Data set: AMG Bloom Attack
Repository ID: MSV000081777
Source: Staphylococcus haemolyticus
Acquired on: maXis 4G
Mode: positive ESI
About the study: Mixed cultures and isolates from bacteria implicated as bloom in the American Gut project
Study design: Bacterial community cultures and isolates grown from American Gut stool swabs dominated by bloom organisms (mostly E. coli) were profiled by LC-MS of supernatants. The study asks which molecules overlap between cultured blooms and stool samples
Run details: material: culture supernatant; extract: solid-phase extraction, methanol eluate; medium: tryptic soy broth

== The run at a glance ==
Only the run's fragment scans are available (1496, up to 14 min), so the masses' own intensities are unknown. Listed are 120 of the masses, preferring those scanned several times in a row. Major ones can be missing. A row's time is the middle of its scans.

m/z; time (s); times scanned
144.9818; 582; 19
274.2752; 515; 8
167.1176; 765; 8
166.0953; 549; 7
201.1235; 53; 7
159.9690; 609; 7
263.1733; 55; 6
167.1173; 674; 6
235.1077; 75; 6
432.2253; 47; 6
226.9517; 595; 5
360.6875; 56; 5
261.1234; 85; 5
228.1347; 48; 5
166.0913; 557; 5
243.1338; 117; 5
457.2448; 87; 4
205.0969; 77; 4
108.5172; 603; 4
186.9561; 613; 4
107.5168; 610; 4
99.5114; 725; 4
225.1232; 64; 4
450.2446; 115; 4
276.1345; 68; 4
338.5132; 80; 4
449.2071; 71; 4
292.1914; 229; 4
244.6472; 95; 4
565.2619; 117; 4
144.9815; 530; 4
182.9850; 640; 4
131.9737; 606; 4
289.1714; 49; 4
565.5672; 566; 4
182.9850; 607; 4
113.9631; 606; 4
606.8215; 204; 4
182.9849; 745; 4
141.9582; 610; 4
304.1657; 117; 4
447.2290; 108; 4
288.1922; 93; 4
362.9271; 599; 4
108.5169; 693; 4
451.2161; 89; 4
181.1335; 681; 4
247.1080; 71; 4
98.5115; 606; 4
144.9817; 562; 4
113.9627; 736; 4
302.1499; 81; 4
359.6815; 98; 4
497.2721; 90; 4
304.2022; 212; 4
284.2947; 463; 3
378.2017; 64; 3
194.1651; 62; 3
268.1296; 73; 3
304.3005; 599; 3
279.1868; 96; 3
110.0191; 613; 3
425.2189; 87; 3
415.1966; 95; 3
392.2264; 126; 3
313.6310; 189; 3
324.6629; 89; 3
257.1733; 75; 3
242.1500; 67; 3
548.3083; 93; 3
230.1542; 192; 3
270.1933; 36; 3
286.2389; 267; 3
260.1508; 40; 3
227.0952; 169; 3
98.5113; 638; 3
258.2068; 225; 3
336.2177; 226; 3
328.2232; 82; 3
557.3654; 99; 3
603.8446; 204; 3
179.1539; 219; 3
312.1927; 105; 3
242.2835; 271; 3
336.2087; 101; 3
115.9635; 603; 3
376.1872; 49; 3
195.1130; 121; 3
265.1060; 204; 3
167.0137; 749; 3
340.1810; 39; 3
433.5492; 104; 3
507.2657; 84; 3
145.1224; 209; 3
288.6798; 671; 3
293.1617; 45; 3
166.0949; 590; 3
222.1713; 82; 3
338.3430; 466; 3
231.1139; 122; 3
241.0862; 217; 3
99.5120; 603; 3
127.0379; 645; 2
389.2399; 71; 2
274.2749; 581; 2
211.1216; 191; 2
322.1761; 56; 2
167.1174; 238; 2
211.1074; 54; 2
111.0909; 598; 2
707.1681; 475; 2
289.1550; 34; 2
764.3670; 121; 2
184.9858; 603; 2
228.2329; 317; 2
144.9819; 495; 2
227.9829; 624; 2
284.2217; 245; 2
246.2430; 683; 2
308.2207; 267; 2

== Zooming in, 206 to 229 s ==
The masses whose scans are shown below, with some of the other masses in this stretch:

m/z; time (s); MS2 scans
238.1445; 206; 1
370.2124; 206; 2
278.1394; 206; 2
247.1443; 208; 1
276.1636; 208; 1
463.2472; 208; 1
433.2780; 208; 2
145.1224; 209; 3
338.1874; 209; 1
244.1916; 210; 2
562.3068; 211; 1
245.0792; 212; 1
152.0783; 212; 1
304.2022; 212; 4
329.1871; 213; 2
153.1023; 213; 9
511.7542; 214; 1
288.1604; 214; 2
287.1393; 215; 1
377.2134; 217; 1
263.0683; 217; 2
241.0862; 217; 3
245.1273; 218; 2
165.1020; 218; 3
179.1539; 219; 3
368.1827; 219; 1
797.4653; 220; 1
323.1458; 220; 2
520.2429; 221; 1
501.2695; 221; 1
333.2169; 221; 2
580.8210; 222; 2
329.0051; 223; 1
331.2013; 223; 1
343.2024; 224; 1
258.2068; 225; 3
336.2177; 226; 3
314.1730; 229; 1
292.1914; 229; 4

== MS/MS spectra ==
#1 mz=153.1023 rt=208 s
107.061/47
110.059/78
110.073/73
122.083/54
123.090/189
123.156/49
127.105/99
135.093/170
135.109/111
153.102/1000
C8H13N2O+; most likely C8H12N2O as [M+H]+. No structure assigned.

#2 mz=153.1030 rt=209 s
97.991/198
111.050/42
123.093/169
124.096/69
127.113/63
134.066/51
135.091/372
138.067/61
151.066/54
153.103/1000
Best ion formula, uncertain: C8H13N2O+.

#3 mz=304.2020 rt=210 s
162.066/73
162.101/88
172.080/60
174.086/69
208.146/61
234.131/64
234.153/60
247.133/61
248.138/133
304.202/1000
The ion is C17H26N3O2+. This scan alone may not settle the call.

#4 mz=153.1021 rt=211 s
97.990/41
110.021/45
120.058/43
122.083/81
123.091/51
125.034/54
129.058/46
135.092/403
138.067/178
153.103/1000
C8H13N2O+; most likely C8H12N2O as [M+H]+. No structure assigned. Estimated probability 0.83.
Structure candidates for C8H12N2O [M+H]+, most likely first:
2-(1,4,5,6-tetrahydrocyclopenta[d]imidazol-2-yl)ethanol, OCCc1nc2c([nH]1)CCC2 (15%)
CCc1cnc(CCO)cn1 (in silico) (4%)
Cc1cnc(CCO)c(C)n1 (in silico) (4%)
other (77%)
Assigned peaks:
153.103 precursor
135.092 C8H11N2+ (H2O lost)
123.091 C7H11N2+ (CH2O lost)

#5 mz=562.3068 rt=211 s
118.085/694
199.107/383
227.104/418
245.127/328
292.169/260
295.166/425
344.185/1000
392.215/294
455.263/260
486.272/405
By mass alone: 118.085 C5H12NO2+.

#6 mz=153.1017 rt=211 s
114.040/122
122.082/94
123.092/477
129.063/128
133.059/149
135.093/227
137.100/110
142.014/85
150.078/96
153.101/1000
Best ion formula, uncertain: C8H13N2O+.

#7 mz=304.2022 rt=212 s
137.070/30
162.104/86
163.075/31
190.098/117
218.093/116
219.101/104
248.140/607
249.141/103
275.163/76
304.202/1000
C17H26N3O2+; most likely C17H25N3O2 as [M+H]+. No structure assigned. Estimated probability 0.85.
Assigned peaks:
304.202 precursor
248.140 C13H18N3O2+ (C4H8 lost)
218.093 C11H12N3O2+ (C6H14 lost)
190.098 C10H12N3O+
163.075 C10H11O2+
137.070 C7H9N2O+

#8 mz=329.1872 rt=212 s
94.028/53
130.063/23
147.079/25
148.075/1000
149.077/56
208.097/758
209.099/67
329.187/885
Best ion formula, uncertain: C19H25N2O3+. Estimated probability 0.67.
Assigned peaks:
329.187 precursor
208.097 C11H14NO3+
148.075 C9H10NO+
94.028 C5H4NO+

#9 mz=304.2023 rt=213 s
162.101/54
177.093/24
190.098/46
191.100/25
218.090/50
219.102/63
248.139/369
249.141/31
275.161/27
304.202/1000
C17H26N3O2+; most likely C17H25N3O2 as [M+H]+. No structure assigned. Estimated probability 0.84.
Assigned peaks:
304.202 precursor
248.139 C13H18N3O2+ (C4H8 lost)
218.090 C11H12N3O2+ (C6H14 lost)
162.101 C9H12N3+

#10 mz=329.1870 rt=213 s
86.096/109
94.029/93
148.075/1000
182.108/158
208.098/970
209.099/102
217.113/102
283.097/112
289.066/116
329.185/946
C19H25N2O3+; most likely C19H24N2O3 as [M+H]+. No structure assigned. This scan alone may not settle the call. Estimated probability 0.77.
Assigned peaks:
329.185 precursor
208.098 C11H14NO3+
148.075 C9H10NO+
94.029 C5H4NO+
86.096 C5H12N+

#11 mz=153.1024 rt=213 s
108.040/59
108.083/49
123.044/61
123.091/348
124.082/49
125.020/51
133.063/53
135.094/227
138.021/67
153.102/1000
C8H13N2O+; most likely C8H12N2O as [M+H]+. No structure assigned.

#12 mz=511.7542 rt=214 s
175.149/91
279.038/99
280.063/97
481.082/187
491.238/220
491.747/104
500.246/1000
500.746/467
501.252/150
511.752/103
Mass differences fit HF to 491.747.

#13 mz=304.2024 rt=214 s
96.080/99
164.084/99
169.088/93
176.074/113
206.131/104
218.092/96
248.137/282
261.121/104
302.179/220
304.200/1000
The ion is C17H26N3O2+. This scan alone may not settle the call.

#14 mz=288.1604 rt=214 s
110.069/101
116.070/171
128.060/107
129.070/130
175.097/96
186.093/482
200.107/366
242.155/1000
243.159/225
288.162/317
C17H22NO3+; most likely C17H21NO3 as [M+H]+. No structure assigned. Estimated probability 0.84.
Assigned peaks:
288.162 precursor
242.155 C16H20NO+ (CH2O2 lost)
200.107 C13H14NO+ (C4H8O2 lost)
186.093 C12H12NO+
129.070 C10H9+
116.070 C5H10NO2+

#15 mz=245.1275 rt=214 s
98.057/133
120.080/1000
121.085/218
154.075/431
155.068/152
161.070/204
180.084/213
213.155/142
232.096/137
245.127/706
[M+H]+ of C14H16N2O2; a weak lead is cyclo(L-Phe-D-Pro), O=C1NC(Cc2ccccc2)C(=O)N2CCCC12 or something close to it.

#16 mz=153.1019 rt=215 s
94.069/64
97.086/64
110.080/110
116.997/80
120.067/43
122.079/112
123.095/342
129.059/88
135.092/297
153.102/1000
The ion is C8H13N2O+. This scan alone may not settle the call.

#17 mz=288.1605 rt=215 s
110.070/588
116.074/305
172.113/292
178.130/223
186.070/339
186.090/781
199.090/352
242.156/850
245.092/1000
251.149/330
C17H22NO3+; most likely C17H21NO3 as [M+H]+. No structure assigned.

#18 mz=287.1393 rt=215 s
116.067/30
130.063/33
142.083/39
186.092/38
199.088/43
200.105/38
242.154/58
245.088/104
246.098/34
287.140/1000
Best ion formula, uncertain: C16H19N2O3+. This scan alone may not settle the call.

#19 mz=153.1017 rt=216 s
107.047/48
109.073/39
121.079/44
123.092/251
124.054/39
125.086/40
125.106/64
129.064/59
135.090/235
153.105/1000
Candidate ion formulas, none certain: C8H13N2O+, score 0.89. The first would be C8H12N2O as [M+H]+. Under C8H13N2O+: fragments: 135.090 C8H11N2+, 125.106 C7H13N2+, 123.092 C7H11N2+. Mass differences fit H2O to 135.090, CO to 125.106.

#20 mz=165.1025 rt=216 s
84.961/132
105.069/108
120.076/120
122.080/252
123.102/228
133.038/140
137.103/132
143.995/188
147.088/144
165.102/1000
Best ion formula, uncertain: C9H13N2O+. This scan alone may not settle the call.

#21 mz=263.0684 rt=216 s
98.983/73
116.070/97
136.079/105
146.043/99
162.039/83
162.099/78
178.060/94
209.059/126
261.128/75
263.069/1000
The ion is C15H12NaO3+. This ion alone may not settle the call.

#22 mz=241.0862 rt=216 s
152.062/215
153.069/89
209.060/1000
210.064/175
[M+H]+ of C15H12O3, probably Methyl 2-benzoylbenzoate, COC(=O)c1ccccc1C(=O)c1ccccc1. Estimated probability 0.78. Likely class: Benzene and substituted derivatives.
Structure candidates for C15H12O3 [M+H]+, most likely first:
Methyl 2-benzoylbenzoate, COC(=O)c1ccccc1C(=O)c1ccccc1 (78%)
other (22%)
Assigned peaks:
209.060 C14H9O2+ (CH4O lost)
153.069 C12H9+ (C3H4O3 lost)

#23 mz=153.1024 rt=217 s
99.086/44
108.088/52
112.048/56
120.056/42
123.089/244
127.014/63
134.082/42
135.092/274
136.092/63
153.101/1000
Best ion formula, uncertain: C8H13N2O+.

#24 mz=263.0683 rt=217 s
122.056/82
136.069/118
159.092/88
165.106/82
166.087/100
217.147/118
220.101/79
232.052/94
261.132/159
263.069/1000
Elutes with scan 22, and the two masses fit one molecule, C15H12O3, as [M+H]+ there and [M+Na]+ here. Going by this scan only: No confident match or formula.

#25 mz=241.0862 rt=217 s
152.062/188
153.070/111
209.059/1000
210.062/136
[M+H]+ of C15H12O3, probably Methyl 2-benzoylbenzoate, COC(=O)c1ccccc1C(=O)c1ccccc1. Estimated probability 0.77. Likely class: Benzene and substituted derivatives.
Structure candidates for C15H12O3 [M+H]+, most likely first:
Methyl 2-benzoylbenzoate, COC(=O)c1ccccc1C(=O)c1ccccc1 (77%)
other (23%)
Assigned peaks:
209.059 C14H9O2+ (CH4O lost)
153.070 C12H9+ (C3H4O3 lost)

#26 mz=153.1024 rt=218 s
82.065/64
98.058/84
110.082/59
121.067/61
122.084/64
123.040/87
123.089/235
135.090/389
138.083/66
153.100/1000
The ion is C8H13N2O+. This scan alone may not settle the call.

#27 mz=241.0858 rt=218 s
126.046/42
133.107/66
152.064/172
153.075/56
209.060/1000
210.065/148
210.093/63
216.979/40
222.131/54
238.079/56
C15H13O3+; most likely C15H12O3 as [M+H]+. No structure assigned. This scan alone may not settle the call. Estimated probability 0.82.
Structure candidates for C15H12O3 [M+H]+, most likely first:
Methyl 2-benzoylbenzoate, COC(=O)c1ccccc1C(=O)c1ccccc1 (17%)
methyl 2-(4-formylphenyl)benzoate, COC(=O)c1ccccc1-c1ccc(C=O)cc1 (3%)
methyl 2-(2-formylphenyl)benzoate, COC(=O)c1ccccc1-c1ccccc1C=O (3%)
other (77%)
Assigned peaks:
209.060 C14H9O2+ (CH4O lost)

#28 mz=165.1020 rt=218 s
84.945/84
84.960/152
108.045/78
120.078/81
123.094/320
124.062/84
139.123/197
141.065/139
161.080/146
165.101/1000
Best ion formula, uncertain: C9H13N2O+. This scan alone may not settle the call.

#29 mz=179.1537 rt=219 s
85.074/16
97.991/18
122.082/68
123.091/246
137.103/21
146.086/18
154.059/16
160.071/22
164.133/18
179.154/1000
C11H19N2+; most likely C11H18N2 as [M+H]+. No structure assigned. Estimated probability 0.95.
Structure candidates for C11H18N2 [M+H]+, most likely first:
Cc1cnc(C)c(CCC(C)C)n1 (19%)
5-Isopentyl-2,3-dimethylpyrazine, Cc1ncc(CCC(C)C)nc1C (6%)
3,5-dimethyl-2-(3-methylbutyl)pyrazine, Cc1cnc(CCC(C)C)c(C)n1 (4%)
other (71%)
Assigned peaks:
179.154 precursor
123.091 C7H11N2+ (C4H8 lost)
85.074 C4H9N2+ (C7H10 lost)

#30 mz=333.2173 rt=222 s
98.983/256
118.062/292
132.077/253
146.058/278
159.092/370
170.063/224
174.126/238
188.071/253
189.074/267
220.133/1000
C19H29N2O3+; most likely C19H28N2O3 as [M+H]+. No structure assigned. This scan alone may not settle the call. Estimated probability 0.75.
Assigned peaks:
220.133 C13H18NO2+
188.071 C11H10NO2+
174.126 C12H16N+
159.092 C10H11N2+

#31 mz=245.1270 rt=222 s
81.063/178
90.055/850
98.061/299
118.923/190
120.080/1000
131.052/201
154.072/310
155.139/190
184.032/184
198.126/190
Candidate ion formulas, none certain: C14H17N2O2+, score 0.29. By mass alone: 98.061 C5H8NO+, 90.055 C3H8NO2+.

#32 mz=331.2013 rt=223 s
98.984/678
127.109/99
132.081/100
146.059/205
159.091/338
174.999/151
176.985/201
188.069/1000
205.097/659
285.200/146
C19H27N2O3+; most likely C19H26N2O3 as [M+H]+. No structure assigned. Estimated probability 0.95. Likely class: Carboxylic acids and derivatives.
Assigned peaks:
205.097 C11H13N2O2+
188.069 C11H10NO2+
159.091 C10H11N2+
146.059 C9H8NO+
132.081 C9H10N+

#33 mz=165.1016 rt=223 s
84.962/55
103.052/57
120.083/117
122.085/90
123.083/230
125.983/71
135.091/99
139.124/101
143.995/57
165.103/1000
The ion is C9H13N2O+. This scan alone may not settle the call.

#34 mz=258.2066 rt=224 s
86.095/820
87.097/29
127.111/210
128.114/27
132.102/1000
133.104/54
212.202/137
C14H28NO3+; most likely C14H27NO3 as [M+H]+. No structure assigned. Estimated probability 1.00. Likely class: Carboxylic acids and derivatives.
Structure candidates for C14H27NO3 [M+H]+, most likely first:
Leu-C8:0, CCCCCCCC(=O)NC(CC(C)C)C(=O)O (14%)
3-methyl-2-(octanoylamino)pentanoic acid, CCCCCCCC(=O)NC(C(=O)O)C(C)CC (in silico) (6%)
other (80%)
Assigned peaks:
212.202 C13H26NO+ (CH2O2 lost)
132.102 C6H14NO2+
127.111 C8H15O+
86.095 C5H12N+

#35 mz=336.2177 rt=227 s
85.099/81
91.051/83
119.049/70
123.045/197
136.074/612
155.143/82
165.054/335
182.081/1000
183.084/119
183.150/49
Formula C19H29NO4, ion [M+H]+. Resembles C10:0 N-Acyl Tyrosine (CCCCCCCCCC(=O)NC(Cc1ccc(O)cc1)C(=O)O) but not peak for peak; possibly an isomer. (Organic acids and derivatives / Carboxylic acids and derivatives).
Assigned peaks:
182.081 C9H12NO3+
165.054 C9H9O3+
155.143 C10H19O+
136.074 C8H10NO+
123.045 C7H7O2+
119.049 C8H7O+
85.099 C6H13+

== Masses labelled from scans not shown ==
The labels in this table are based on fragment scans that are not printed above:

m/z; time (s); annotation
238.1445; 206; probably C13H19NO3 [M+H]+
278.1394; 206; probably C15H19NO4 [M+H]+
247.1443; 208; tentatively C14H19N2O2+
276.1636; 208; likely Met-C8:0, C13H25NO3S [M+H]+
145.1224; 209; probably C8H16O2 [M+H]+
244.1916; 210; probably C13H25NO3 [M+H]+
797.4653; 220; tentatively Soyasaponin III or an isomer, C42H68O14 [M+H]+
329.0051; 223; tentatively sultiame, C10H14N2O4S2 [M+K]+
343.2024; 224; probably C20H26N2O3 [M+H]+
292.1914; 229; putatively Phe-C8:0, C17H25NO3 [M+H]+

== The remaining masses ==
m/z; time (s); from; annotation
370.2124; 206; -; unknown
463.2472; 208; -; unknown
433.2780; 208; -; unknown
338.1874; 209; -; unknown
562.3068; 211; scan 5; unknown
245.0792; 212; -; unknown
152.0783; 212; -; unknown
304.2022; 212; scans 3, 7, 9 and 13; probably C17H25N3O2 [M+H]+
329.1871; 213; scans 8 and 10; probably C19H24N2O3 [M+H]+
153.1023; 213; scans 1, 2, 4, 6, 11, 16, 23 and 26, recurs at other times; probably C8H12N2O [M+H]+ (perhaps background, or a peak's tail)
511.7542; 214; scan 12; unknown
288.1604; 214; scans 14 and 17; probably C17H21NO3 [M+H]+
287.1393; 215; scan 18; tentatively C16H19N2O3+
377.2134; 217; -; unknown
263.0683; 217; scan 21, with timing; probably [M+Na]+ of the molecule that gives 241.0862 (likely Methyl 2-benzoylbenzoate), usually a lab contaminant
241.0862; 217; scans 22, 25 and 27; likely Methyl 2-benzoylbenzoate, C15H12O3 [M+H]+, usually a lab contaminant
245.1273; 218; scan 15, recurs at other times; tentatively cyclo(L-Phe-D-Pro) or an isomer, C14H16N2O2 [M+H]+ (perhaps background, or a peak's tail)
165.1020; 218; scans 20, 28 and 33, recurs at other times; tentatively C9H13N2O+ (perhaps background, or a peak's tail)
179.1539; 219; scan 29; probably C11H18N2 [M+H]+
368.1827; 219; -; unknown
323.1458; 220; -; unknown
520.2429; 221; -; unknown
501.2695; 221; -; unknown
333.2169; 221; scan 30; probably C19H28N2O3 [M+H]+
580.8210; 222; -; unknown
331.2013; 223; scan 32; probably C19H26N2O3 [M+H]+
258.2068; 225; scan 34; probably C14H27NO3 [M+H]+
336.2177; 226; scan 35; tentatively C10:0 N-Acyl Tyrosine or an isomer, C19H29NO4 [M+H]+
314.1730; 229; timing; probably [M+Na]+ of the molecule that gives 292.1914 (putatively Phe-C8:0)

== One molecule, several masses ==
- At 217 s, 2 masses probably come from one molecule, likely Methyl 2-benzoylbenzoate (C15H12O3), usually a lab contaminant: 241.0862 [M+H]+ and 263.0683 [M+Na]+.
- At 229 s, 2 masses probably come from one molecule, putatively Phe-C8:0 (C17H25NO3): 292.1914 [M+H]+ and 314.1730 [M+Na]+.